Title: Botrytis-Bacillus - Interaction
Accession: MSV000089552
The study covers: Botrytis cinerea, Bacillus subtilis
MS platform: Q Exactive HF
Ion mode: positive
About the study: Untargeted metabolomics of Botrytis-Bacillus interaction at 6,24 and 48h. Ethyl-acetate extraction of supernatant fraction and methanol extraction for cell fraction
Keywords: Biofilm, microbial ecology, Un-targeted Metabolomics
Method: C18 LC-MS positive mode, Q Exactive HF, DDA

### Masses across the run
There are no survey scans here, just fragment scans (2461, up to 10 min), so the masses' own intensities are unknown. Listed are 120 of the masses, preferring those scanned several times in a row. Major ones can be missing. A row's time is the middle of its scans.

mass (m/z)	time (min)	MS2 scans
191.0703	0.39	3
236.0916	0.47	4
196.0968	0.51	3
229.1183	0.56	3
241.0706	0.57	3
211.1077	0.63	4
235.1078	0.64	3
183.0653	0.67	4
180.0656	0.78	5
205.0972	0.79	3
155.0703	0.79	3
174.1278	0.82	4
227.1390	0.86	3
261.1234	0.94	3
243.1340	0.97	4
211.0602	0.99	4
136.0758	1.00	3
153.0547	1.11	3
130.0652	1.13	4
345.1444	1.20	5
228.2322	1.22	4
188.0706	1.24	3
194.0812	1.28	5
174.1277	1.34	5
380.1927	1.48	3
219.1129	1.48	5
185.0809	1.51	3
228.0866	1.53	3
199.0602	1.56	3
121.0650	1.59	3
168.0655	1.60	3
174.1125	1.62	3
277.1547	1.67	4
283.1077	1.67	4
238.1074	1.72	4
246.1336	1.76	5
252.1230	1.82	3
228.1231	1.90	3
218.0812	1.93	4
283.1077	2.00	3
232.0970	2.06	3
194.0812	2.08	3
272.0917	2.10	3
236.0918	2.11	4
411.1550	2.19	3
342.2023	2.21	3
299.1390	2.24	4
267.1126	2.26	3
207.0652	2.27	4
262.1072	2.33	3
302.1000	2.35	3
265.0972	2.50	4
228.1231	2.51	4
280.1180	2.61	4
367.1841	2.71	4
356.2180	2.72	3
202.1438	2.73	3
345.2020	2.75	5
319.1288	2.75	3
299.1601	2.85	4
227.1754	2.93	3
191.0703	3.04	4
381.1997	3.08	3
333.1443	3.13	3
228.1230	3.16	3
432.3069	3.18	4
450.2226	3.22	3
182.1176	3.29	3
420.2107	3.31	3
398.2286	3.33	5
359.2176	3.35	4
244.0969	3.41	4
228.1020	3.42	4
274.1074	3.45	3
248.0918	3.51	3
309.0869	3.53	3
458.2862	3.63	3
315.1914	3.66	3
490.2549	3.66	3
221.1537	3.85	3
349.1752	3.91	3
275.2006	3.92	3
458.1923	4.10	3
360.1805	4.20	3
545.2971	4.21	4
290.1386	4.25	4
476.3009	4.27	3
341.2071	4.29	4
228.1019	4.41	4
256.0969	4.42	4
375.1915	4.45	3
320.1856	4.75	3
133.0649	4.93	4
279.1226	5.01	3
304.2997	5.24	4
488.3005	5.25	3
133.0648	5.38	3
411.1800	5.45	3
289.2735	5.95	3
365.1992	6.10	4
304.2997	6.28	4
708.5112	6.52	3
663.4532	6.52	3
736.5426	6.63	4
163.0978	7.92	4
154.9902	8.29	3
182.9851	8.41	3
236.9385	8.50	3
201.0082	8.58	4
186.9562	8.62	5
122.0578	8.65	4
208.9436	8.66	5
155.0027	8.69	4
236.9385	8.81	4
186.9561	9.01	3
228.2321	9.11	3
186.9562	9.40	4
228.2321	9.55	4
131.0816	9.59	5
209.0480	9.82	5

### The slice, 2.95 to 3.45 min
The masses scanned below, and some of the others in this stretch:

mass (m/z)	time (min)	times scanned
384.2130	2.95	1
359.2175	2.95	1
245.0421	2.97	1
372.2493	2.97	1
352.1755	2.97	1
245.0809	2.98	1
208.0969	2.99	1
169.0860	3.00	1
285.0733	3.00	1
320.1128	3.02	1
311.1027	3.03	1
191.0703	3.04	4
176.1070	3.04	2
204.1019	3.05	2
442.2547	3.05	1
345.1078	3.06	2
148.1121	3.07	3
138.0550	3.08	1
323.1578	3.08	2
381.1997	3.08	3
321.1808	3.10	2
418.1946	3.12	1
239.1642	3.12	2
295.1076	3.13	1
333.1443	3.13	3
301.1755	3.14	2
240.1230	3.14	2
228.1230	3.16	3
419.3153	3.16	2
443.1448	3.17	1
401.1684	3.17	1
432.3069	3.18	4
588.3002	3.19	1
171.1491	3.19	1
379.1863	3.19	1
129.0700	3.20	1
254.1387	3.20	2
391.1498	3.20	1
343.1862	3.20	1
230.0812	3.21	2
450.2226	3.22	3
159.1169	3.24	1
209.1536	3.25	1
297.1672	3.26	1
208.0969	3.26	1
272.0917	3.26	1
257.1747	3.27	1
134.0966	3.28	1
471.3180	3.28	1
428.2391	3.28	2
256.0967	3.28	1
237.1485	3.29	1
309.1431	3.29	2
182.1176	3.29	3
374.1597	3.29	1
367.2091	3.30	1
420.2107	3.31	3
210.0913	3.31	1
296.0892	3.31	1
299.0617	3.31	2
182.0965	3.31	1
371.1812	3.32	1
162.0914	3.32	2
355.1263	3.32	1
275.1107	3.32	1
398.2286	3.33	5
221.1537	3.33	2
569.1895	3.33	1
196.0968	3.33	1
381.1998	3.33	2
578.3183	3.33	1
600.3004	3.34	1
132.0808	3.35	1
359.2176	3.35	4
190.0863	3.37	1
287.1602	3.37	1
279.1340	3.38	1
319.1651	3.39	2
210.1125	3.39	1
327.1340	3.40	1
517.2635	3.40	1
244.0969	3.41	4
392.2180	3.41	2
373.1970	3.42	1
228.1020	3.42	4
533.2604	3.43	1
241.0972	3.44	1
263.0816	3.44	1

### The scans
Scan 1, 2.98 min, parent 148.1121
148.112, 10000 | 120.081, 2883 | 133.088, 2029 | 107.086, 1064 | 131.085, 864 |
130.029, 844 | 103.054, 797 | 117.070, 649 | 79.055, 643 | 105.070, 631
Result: The ion is C10H14N+. Confidence 1.00.
Assigned peaks:
- 79.055 C6H7+ (C4H7N lost)
- 103.054 C8H7+ (C2H7N lost)
- 105.070 C8H9+ (C2H5N lost)
- 107.086 C8H11+ (C2H3N lost)
- 117.070 C9H9+ (CH5N lost)
- 120.081 C8H10N+ (C2H4 lost)
- 131.085 C10H11+ (NH3 lost)
- 148.112 C10H14N+ precursor

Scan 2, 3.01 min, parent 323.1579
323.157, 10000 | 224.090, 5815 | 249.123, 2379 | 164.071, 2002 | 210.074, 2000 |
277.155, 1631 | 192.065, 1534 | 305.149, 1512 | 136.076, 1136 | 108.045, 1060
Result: Best ion formula, uncertain: C14H24N2NaO5+. Confidence 0.56.
Assigned peaks:
- 108.045 C6H6NO+
- 136.076 C8H10NO+ (C6H14NNaO4 lost)
- 164.071 C9H10NO2+
- 210.074 C8H13NNaO4+ (C6H11NO lost)
- 224.090 C9H15NNaO4+ (C5H9NO lost)
- 249.123 C13H17N2O3+
- 323.157 C14H24N2NaO5+ precursor

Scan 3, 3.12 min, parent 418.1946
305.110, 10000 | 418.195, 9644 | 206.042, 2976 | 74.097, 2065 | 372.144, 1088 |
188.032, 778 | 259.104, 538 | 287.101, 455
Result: C19H29N3NaO6+; most likely C19H29N3O6 as [M+Na]+. No structure assigned.

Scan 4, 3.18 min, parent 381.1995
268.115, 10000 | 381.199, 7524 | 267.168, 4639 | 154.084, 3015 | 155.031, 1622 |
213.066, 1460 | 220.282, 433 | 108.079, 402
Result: C17H30N2NaO6+; most likely C17H30N2O6 as [M+Na]+. No structure assigned. Confidence 0.92. Likely class: Carboxylic acids and derivatives. This scan alone may not settle the call.
Chance of each structure for C17H30N2O6 [M+Na]+:
- CC(C)CC(NC(=O)C(CC(C)C)NC(=O)CCCC(=O)O)C(=O)O (in silico): 0.13
- not listed: 0.87
Assigned peaks:
- 108.079 C5H11NNa+
- 154.084 C6H13NNaO2+
- 155.031 C5H8NaO4+
- 267.168 C12H24N2NaO3+ (C5H6O3 lost)
- 268.115 C11H19NNaO5+ (C6H11NO lost)
- 381.199 C17H30N2NaO6+ precursor

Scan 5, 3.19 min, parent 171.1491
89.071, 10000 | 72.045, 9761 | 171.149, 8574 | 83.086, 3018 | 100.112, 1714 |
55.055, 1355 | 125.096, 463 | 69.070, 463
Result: C9H19N2O+; most likely C9H18N2O as [M+H]+. No structure assigned. Confidence 0.89.
Chance of each structure for C9H18N2O [M+H]+:
- 3-Cyclohexyl-1,1-dimethylurea, CN(C)C(=O)NC1CCCCC1: 0.28
- not listed: 0.72
Assigned peaks:
- 55.055 C4H7+ (C5H12N2O lost)
- 69.070 C5H9+ (C4H10N2O lost)
- 72.045 C3H6NO+ (C6H13N lost)
- 83.086 C6H11+ (C3H8N2O lost)
- 89.071 C3H9N2O+ (C6H10 lost)
- 100.112 C6H14N+ (C3H5NO lost)
- 125.096 C8H13O+ (CH6N2 lost)
- 171.149 C9H19N2O+ precursor

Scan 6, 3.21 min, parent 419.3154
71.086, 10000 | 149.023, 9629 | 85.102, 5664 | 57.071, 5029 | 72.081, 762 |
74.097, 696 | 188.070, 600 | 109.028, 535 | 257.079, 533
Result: C26H43O4+; most likely C26H42O4 as [M+H]+. No structure assigned. Confidence 0.97.
Assigned peaks:
- 57.071 C4H9+
- 71.086 C5H11+
- 85.102 C6H13+
- 149.023 C8H5O3+

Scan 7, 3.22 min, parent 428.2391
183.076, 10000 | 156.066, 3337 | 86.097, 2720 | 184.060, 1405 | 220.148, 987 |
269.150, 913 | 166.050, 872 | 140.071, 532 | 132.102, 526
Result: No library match. Candidate ion formulas, none certain: C20H34N3O7+, score 0.78. The first would be C20H33N3O7 as [M+H]+. If C20H34N3O7+: fragment formulas: 269.150 C13H21N2O4+, 184.060 C8H10NO4+, 183.076 C8H11N2O3+, 166.050 C8H8NO3+, 156.066 C7H10NO3+, 140.071 C7H10NO2+, 132.102 C6H14NO2+, 86.097 C5H12N+.

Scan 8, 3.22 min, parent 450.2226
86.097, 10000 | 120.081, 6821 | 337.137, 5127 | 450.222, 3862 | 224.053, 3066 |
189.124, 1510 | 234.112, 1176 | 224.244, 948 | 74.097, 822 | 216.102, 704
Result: C22H32N3O7+; most likely C22H31N3O7 as [M+H]+. No structure assigned. This scan alone may not settle the call. Confidence 0.80.
Assigned peaks:
- 74.097 C4H12N+
- 86.097 C5H12N+
- 120.081 C8H10N+
- 189.124 C8H17N2O3+
- 216.102 C13H14NO2+
- 224.053 C5H10N3O7+
- 450.222 C22H32N3O7+ precursor

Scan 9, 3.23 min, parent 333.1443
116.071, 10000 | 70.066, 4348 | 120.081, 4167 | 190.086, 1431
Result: Likely CC(=O)C(=O)NC(Cc1ccccc1)C(=O)N1CCCC1C(=O)O or a close isomer (C17H20N2O5, [M+H]+). Confidence 0.73.
Assigned peaks:
- 70.066 C4H8N+
- 116.071 C5H10NO2+
- 120.081 C8H10N+
- 190.086 C11H12NO2+ (C6H9NO3 lost)

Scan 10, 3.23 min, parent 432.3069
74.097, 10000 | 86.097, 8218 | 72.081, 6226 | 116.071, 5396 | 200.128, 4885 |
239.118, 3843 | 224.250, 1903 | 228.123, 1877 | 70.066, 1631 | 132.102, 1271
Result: C21H42N3O6+; most likely C21H38N2O6 as [M+NH4]+. No structure assigned. Confidence 0.75.
Assigned peaks:
- 70.066 C4H8N+
- 72.081 C4H10N+
- 74.097 C4H12N+
- 86.097 C5H12N+
- 116.071 C5H10NO2+
- 132.102 C6H14NO2+
- 200.128 C10H18NO3+
- 228.123 C11H18NO4+

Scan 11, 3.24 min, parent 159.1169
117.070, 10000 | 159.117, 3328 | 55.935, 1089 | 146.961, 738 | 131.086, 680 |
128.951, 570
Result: The ion is C12H15+. May be an in-source fragment. Confidence 0.99.
Assigned peaks:
- 117.070 C9H9+ (C3H6 lost)
- 131.086 C10H11+ (C2H4 lost)
- 159.117 C12H15+ precursor

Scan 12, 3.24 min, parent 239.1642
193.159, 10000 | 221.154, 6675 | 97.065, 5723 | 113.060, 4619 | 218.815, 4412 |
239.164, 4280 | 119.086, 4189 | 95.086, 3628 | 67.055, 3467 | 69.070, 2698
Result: The ion is C14H23O3+. Confidence 1.00.
Assigned peaks:
- 67.055 C5H7+ (C9H16O3 lost)
- 69.070 C5H9+ (C9H14O3 lost)
- 95.086 C7H11+ (C7H12O3 lost)
- 97.065 C6H9O+ (C8H14O2 lost)
- 113.060 C6H9O2+ (C8H14O lost)
- 119.086 C9H11+ (C5H12O3 lost)
- 193.159 C13H21O+ (CH2O2 lost)
- 221.154 C14H21O2+ (H2O lost)
- 239.164 C14H23O3+ precursor

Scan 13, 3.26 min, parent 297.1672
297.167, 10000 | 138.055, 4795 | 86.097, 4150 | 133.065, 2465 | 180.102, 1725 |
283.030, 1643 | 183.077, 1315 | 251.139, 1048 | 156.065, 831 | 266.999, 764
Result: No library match. No formula scored well. Low-mass fragments fit 86.097 C5H12N+. Commonly read as 86.097 (leucine or isoleucine immonium), though other structures fit.

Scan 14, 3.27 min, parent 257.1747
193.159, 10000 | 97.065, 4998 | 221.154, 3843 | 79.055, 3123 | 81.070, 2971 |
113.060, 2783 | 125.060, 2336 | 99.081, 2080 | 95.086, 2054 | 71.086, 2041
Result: C14H25O4+; most likely C14H24O4 as [M+H]+. No structure assigned. Confidence 0.92.
Assigned peaks:
- 71.086 C5H11+ (C9H14O4 lost)
- 79.055 C6H7+ (C8H18O4 lost)
- 81.070 C6H9+ (C8H16O4 lost)
- 95.086 C7H11+ (C7H14O4 lost)
- 97.065 C6H9O+ (C8H16O3 lost)
- 99.081 C6H11O+ (C8H14O3 lost)
- 113.060 C6H9O2+ (C8H16O2 lost)
- 125.060 C7H9O2+ (C7H16O2 lost)
- 193.159 C13H21O+ (CH2O2 + H2O lost)
- 221.154 C14H21O2+ (2 H2O lost)

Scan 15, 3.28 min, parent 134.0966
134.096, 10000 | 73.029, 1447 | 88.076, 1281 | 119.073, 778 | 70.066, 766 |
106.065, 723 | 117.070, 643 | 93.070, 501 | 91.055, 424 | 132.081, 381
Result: The ion is C9H12N+. Confidence 1.00.
Assigned peaks:
- 70.066 C4H8N+ (C5H4 lost)
- 91.055 C7H7+ (C2H5N lost)
- 93.070 C7H9+ (C2H3N lost)
- 106.065 C7H8N+ (C2H4 lost)
- 117.070 C9H9+ (NH3 lost)
- 119.073 C8H9N+•
- 134.096 C9H12N+ precursor

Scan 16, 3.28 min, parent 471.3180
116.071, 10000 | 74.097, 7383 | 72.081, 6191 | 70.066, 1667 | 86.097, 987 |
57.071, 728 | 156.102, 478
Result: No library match. Candidate ion formulas, none certain: C23H43N4O6+, score 0.61. The first would be C23H42N4O6 as [M+H]+. If C23H43N4O6+: fragments: 156.102 C8H14NO2+, 116.071 C5H10NO2+, 86.097 C5H12N+, 74.097 C4H12N+, 72.081 C4H10N+, 70.066 C4H8N+, 57.071 C4H9+.

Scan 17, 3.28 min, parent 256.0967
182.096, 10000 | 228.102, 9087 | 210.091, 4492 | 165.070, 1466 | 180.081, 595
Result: C15H14NO3+; most likely C15H13NO3 as [M+H]+. No structure assigned. Confidence 0.80.
Chance of each structure for C15H13NO3 [M+H]+:
- O=Cc1ccc2n1C(Cc1ccccc1)C(=O)OC2: 0.31
- not listed: 0.69
Assigned peaks:
- 165.070 C13H9+ (C2H5NO3 lost)
- 180.081 C13H10N+ (C2H4O3 lost)
- 182.096 C13H12N+ (C2H2O3 lost)
- 210.091 C14H12NO+ (CH2O2 lost)
- 228.102 C14H14NO2+ (CO lost)

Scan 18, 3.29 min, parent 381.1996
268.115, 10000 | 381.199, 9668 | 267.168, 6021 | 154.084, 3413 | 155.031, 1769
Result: C17H30N2NaO6+; most likely C17H30N2O6 as [M+Na]+. No structure assigned. Confidence 0.99.
Chance of each structure for C17H30N2O6 [M+Na]+:
- CC(C)CC(NC(=O)C(CC(C)C)NC(=O)CCCC(=O)O)C(=O)O (in silico): 0.14
- CCC(C)C(NC(=O)C(CC(C)C)NC(=O)CCCC(=O)O)C(=O)O (in silico): 0.03
- not listed: 0.83
Assigned peaks:
- 154.084 C6H13NNaO2+
- 155.031 C5H8NaO4+
- 267.168 C12H24N2NaO3+ (C5H6O3 lost)
- 268.115 C11H19NNaO5+ (C6H11NO lost)
- 381.199 C17H30N2NaO6+ precursor

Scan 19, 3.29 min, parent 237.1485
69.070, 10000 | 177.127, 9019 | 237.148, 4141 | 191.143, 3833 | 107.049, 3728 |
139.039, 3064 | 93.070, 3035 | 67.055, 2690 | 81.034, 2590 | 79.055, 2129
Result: The ion is C14H21O3+. Confidence 1.00.
Assigned peaks:
- 67.055 C5H7+ (C9H14O3 lost)
- 69.070 C5H9+ (C9H12O3 lost)
- 79.055 C6H7+ (C8H14O3 lost)
- 81.034 C5H5O+ (C9H16O2 lost)
- 93.070 C7H9+ (C7H12O3 lost)
- 107.049 C7H7O+ (C7H14O2 lost)
- 139.039 C7H7O3+ (C7H14 lost)
- 177.127 C12H17O+ (C2H4O2 lost)
- 191.143 C13H19O+ (CH2O2 lost)
- 237.148 C14H21O3+ precursor

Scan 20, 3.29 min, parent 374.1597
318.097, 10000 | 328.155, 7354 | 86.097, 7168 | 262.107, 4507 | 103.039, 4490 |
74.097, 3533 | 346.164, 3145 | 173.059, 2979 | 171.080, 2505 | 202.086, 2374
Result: C20H24NO6+; most likely C20H23NO6 as [M+H]+. No structure assigned. Confidence 0.79.
Assigned peaks:
- 74.097 C4H12N+
- 86.097 C5H12N+
- 103.039 C4H7O3+
- 171.080 C12H11O+
- 173.059 C11H9O2+
- 202.086 C12H12NO2+ (C8H12O4 lost)
- 328.155 C19H22NO4+ (CH2O2 lost)

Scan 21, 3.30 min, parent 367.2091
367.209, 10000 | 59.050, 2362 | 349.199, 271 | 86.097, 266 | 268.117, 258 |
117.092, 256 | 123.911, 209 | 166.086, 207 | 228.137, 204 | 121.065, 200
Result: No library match. No formula scored well. Mass differences fit H2O to 349.199. Low-mass fragments fit 121.065 C8H9O+, 117.092 C6H13O2+, 86.097 C5H12N+.

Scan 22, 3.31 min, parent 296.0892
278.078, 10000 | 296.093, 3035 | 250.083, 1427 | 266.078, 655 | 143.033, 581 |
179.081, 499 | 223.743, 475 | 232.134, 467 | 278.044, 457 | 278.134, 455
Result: The ion is C15H15NNaO4+. Another ion of the same compound would help confirm this. Confidence 0.97.
Assigned peaks:
- 143.033 C6H7O4+ (C9H8NNa lost)
- 278.078 C15H13NNaO3+ (H2O lost)
- 296.093 C15H15NNaO4+ precursor

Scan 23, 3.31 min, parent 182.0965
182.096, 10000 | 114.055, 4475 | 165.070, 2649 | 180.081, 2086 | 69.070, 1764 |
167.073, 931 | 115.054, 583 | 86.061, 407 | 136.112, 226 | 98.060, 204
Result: C13H12N+; most likely C13H11N as [M+H]+. No structure assigned.

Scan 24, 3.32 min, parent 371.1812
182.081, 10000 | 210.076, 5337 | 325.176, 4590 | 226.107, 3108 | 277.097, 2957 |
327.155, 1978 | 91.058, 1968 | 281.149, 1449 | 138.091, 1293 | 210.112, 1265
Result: C17H27N2O7+; most likely C17H26N2O7 as [M+H]+. No structure assigned. Confidence 0.92.
Assigned peaks:
- 138.091 C8H12NO+
- 182.081 C9H12NO3+ (C8H15NO4 lost)
- 210.076 C10H12NO4+ (C7H15NO3 lost)
- 226.107 C11H16NO4+ (C6H11NO3 lost)
- 281.149 C14H21N2O4+ (C3H6O3 lost)
- 325.176 C16H25N2O5+ (CH2O2 lost)
- 327.155 C15H23N2O6+ (C2H4O lost)

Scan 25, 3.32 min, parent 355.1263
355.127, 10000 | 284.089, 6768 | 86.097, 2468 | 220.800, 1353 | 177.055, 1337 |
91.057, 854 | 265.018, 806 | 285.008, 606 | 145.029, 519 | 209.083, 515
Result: The ion is C17H20N2NaO5+. Another ion of the same compound would help confirm this. Confidence 0.94.
Assigned peaks:
- 86.097 C5H12N+
- 145.029 C9H5O2+
- 177.055 C10H9O3+ (C7H11N2NaO2 lost)
- 284.089 C14H15NNaO4+ (C3H5NO lost)
- 355.127 C17H20N2NaO5+ precursor

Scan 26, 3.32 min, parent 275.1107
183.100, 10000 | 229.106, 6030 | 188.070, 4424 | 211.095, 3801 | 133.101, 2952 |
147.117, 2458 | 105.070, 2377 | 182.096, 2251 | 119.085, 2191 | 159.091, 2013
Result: Best ion formula, uncertain: C15H16NO4+. The selected precursor is its M+1 isotope peak.

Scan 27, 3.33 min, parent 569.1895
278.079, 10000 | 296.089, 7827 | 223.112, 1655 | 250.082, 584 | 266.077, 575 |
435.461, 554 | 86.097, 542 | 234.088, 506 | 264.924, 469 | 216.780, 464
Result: Best ion formula, uncertain: C30H30N2NaO8+. Confidence 0.75.
Assigned peaks:
- 86.097 C5H12N+
- 223.112 C16H15O+
- 278.079 C15H13NNaO3+
- 296.089 C15H15NNaO4+

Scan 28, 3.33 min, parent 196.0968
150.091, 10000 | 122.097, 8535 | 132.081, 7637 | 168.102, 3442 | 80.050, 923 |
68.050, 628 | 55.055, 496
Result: Tentatively 2-(2-formylpyrrol-1-yl)-3-methylbutanoic acid, CC(C)C(C(=O)O)n1cccc1C=O (C10H13NO3, [M+H]+). Confidence 0.56.
Chance of each structure for C10H13NO3 [M+H]+:
- 2-(2-formylpyrrol-1-yl)-3-methylbutanoic acid, CC(C)C(C(=O)O)n1cccc1C=O: 0.56
- 5-formyl-4-(2-methylpropyl)-1H-pyrrole-3-carboxylic acid, CC(C)Cc1c(C(=O)O)c[nH]c1C=O: 0.04
- 3-tert-butyl-4-formyl-1H-pyrrole-2-carboxylic acid, CC(C)(C)c1c(C=O)c[nH]c1C(=O)O: 0.03
- not listed: 0.37
Assigned peaks:
- 55.055 C4H7+ (C6H7NO3 lost)
- 68.050 C4H6N+ (C6H8O3 lost)
- 80.050 C5H6N+ (C5H8O3 lost)
- 122.097 C8H12N+ (C2H2O3 lost)
- 132.081 C9H10N+ (CH2O2 + H2O lost)
- 150.091 C9H12NO+ (CH2O2 lost)
- 168.102 C9H14NO2+ (CO lost)

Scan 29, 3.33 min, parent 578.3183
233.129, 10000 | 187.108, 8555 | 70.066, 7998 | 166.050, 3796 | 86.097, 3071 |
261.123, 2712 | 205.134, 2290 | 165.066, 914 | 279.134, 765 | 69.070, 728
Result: Best ion formula, uncertain: C28H44N5O8+. Confidence 0.51.
Assigned peaks:
- 69.070 C5H9+
- 70.066 C4H8N+
- 86.097 C5H12N+
- 165.066 C8H9N2O2+
- 166.050 C8H8NO3+
- 187.108 C8H15N2O3+
- 205.134 C12H17N2O+
- 233.129 C13H17N2O2+
- 261.123 C14H17N2O3+
- 279.134 C14H19N2O4+

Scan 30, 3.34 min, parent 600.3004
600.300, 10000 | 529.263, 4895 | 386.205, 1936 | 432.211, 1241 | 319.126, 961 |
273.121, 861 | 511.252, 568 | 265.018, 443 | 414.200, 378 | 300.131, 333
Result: Best ion formula, uncertain: C28H43N5NaO8+. Confidence 0.51.
Assigned peaks:
- 273.121 C13H18N2NaO3+
- 300.131 C11H18N5O5+
- 319.126 C11H19N4O7+
- 529.263 C25H38N4NaO7+ (C3H5NO lost)
- 600.300 C28H43N5NaO8+ precursor

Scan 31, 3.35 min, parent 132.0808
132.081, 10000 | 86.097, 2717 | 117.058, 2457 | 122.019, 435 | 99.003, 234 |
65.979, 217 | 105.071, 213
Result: The ion is C9H10N+. This scan alone may not settle the call.

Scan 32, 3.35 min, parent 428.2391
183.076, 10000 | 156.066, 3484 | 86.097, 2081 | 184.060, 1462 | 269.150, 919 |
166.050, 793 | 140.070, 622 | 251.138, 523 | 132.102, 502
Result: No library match. Candidate ion formulas, none certain: C20H34N3O7+, score 0.57. The first would be C20H33N3O7 as [M+H]+. If C20H34N3O7+: fragment formulas: 269.150 C13H21N2O4+, 184.060 C8H10NO4+, 183.076 C8H11N2O3+, 166.050 C8H8NO3+, 156.066 C7H10NO3+, 140.070 C7H10NO2+, 132.102 C6H14NO2+, 86.097 C5H12N+.

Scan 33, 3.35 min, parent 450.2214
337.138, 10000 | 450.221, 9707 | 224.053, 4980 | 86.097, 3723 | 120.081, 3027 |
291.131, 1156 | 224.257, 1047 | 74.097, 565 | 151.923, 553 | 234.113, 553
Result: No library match. No formula scored well. Low-mass fragments fit 120.081 C8H10N+, 86.097 C5H12N+, 74.097 C4H12N+. Commonly read as 120.081 (phenylalanine immonium), 86.097 (leucine or isoleucine immonium), though other structures fit.

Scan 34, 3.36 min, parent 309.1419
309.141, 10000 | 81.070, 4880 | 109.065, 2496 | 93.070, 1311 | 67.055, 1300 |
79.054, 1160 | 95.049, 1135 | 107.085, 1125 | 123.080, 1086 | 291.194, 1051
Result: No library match. No formula scored well. Low-mass fragments fit 123.080 C8H11O+, 109.065 C7H9O+, 95.049 C6H7O+, 93.070 C7H9+, 81.070 C6H9+, 79.054 C6H7+, 67.055 C5H7+.

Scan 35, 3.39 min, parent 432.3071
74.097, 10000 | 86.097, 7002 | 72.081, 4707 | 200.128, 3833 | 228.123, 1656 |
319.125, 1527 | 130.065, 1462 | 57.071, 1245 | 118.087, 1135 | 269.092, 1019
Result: C21H42N3O6+; most likely C21H38N2O6 as [M+NH4]+. No structure assigned. Confidence 0.75. Likely class: Carboxylic acids and derivatives.
Assigned peaks:
- 57.071 C4H9+
- 72.081 C4H10N+
- 74.097 C4H12N+
- 86.097 C5H12N+
- 118.087 C5H12NO2+
- 130.065 C9H8N+
- 200.128 C10H18NO3+
- 228.123 C11H18NO4+

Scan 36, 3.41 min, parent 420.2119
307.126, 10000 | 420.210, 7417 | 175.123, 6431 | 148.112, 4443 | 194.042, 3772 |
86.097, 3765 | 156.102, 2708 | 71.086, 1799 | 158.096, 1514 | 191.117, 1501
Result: C19H31N3NaO6+; most likely C19H31N3O6 as [M+Na]+. No structure assigned. This scan alone may not settle the call. Confidence 0.74.
Assigned peaks:
- 71.086 C5H11+
- 86.097 C5H12N+
- 148.112 C10H14N+
- 156.102 C8H14NO2+
- 158.096 C11H12N+
- 175.123 C11H15N2+
- 194.042 C7H9NNaO4+
- 307.126 C13H20N2NaO5+ (C6H11NO lost)
- 420.210 C19H31N3NaO6+ precursor

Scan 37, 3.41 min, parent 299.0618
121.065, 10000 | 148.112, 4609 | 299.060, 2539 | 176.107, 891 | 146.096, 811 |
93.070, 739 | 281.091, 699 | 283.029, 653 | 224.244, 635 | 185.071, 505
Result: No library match. Candidate ion formulas, none certain: C12H16N2O3PS+, score 0.72; C13H16ClN2O2S+, score 0.09. The first would be C12H15N2O3PS as [M+H]+. If C12H16N2O3PS+: fragments: 148.112 C10H14N+, 146.096 C10H12N+, 93.070 C7H9+.

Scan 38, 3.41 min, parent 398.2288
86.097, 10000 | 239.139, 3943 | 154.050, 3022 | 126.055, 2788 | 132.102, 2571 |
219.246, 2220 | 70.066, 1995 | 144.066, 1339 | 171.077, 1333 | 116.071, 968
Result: Appears at about the same time as scan 36, and together they fit one molecule, C19H31N3O6, as [M+Na]+ there and [M+H]+ here. That would make the ion C19H32N3O6+.
Assigned peaks:
- 70.066 C4H8N+
- 86.097 C5H12N+
- 116.071 C5H10NO2+
- 126.055 C6H8NO2+
- 132.102 C6H14NO2+
- 144.066 C6H10NO3+
- 154.050 C7H8NO3+
- 171.077 C7H11N2O3+
- 239.139 C12H19N2O3+ (C7H13NO3 lost)

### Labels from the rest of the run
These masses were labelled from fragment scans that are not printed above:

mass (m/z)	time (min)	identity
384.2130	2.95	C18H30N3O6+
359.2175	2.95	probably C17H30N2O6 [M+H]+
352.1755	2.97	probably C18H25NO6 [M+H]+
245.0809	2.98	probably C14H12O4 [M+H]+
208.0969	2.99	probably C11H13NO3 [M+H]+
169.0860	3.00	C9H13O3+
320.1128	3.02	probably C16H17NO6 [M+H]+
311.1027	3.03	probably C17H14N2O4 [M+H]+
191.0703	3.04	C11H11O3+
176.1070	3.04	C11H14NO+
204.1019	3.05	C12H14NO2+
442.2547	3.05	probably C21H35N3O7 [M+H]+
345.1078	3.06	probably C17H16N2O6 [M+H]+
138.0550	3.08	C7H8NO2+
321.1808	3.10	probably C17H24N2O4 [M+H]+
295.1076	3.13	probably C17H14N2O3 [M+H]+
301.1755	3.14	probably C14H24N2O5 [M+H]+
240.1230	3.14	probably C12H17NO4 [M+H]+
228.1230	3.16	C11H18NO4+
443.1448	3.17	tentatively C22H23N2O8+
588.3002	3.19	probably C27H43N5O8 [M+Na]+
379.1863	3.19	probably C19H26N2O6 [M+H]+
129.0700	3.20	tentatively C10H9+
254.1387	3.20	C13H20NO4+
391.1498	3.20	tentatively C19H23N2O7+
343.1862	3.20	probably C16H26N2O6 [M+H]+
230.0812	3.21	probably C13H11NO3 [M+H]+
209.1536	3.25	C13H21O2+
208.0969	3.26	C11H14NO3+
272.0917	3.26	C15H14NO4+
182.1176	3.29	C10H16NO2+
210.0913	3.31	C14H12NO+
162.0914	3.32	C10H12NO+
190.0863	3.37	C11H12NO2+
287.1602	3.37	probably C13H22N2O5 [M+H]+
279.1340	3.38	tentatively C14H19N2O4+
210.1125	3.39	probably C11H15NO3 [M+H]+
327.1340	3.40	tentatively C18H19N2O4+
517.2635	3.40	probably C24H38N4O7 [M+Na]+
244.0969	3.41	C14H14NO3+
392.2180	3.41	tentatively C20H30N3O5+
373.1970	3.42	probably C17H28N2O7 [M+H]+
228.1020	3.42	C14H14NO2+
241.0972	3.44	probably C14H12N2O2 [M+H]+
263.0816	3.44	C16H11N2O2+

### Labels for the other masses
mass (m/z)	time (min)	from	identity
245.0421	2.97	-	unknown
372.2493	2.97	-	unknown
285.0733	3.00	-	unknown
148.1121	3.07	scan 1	C10H14N+
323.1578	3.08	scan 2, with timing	probably [M+Na]+ of the molecule that gives 301.1755 (C14H24N2O5)
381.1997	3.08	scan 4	probably C17H30N2O6 [M+Na]+
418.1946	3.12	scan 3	probably C19H29N3O6 [M+Na]+
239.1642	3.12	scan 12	C14H23O3+
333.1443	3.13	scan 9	likely CC(=O)C(=O)NC(Cc1ccccc1)C(=O)N1CCCC1C(=O)O or an isomer, C17H20N2O5 [M+H]+
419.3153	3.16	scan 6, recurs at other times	probably C26H42O4 [M+H]+ (perhaps background, or a peak's tail)
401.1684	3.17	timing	probably [M+Na]+ of the molecule that gives 379.1863 (C19H26N2O6)
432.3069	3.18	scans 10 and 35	probably C21H38N2O6 [M+NH4]+
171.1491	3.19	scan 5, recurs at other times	probably C9H18N2O [M+H]+ (perhaps background, or a peak's tail)
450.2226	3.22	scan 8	probably C22H31N3O7 [M+H]+
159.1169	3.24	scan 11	C12H15+
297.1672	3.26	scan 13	unknown
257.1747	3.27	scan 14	probably C14H24O4 [M+H]+
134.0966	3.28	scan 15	C9H12N+
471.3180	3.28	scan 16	unknown
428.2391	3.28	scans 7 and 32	unknown
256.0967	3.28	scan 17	probably C15H13NO3 [M+H]+
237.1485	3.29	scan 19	C14H21O3+
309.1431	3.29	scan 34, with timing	probably [M+Na]+ of the molecule that gives 287.1602 (C13H22N2O5)
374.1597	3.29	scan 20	probably C20H23NO6 [M+H]+
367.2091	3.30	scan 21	unknown
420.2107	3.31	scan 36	probably C19H31N3O6 [M+Na]+
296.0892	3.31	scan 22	probably C15H15NNaO4+
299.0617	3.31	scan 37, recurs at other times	unknown (perhaps background, or a peak's tail)
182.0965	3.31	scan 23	probably C13H11N [M+H]+
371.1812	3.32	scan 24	probably C17H26N2O7 [M+H]+
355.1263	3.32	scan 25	probably C17H20N2NaO5+
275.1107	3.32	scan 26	perhaps an isotope peak of C15H16NO4+
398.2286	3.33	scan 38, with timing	probably [M+H]+ of the molecule that gives 420.2107 (C19H31N3O6)
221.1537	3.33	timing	probably [M+H-2H2O]+ of the molecule that gives 257.1747 (C14H24O4)
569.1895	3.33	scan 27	tentatively C30H30N2NaO8+
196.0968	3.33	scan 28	tentatively 2-(2-formylpyrrol-1-yl)-3-methylbutanoic acid, C10H13NO3 [M+H]+
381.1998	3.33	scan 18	probably C17H30N2O6 [M+Na]+
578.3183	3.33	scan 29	tentatively C28H44N5O8+
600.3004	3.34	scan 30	tentatively C28H43N5NaO8+
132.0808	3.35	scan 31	probably C9H10N+
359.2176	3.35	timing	probably [M+H]+ of the molecule that gives 381.1998 (C17H30N2O6)
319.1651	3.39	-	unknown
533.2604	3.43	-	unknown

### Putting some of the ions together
- At 3.14 min, 2 masses probably come from one molecule, C14H24N2O5: 301.1755 [M+H]+ and 323.1578 [M+Na]+.
- At 3.19 min, 2 masses probably come from one molecule, C19H26N2O6: 379.1863 [M+H]+ and 401.1684 [M+Na]+.
- At 3.27 min, 2 masses probably come from one molecule, C14H24O4: 257.1747 [M+H]+ and 221.1537 [M+H-2H2O]+.
- At 3.31 min, 2 masses probably come from one molecule, C19H31N3O6: 420.2107 [M+Na]+ and 398.2286 [M+H]+.
- At 3.33 min, 2 masses probably come from one molecule, C17H30N2O6: 381.1998 [M+Na]+ and 359.2176 [M+H]+.
- At 3.37 min, 2 masses probably come from one molecule, C13H22N2O5: 287.1602 [M+H]+ and 309.1431 [M+Na]+.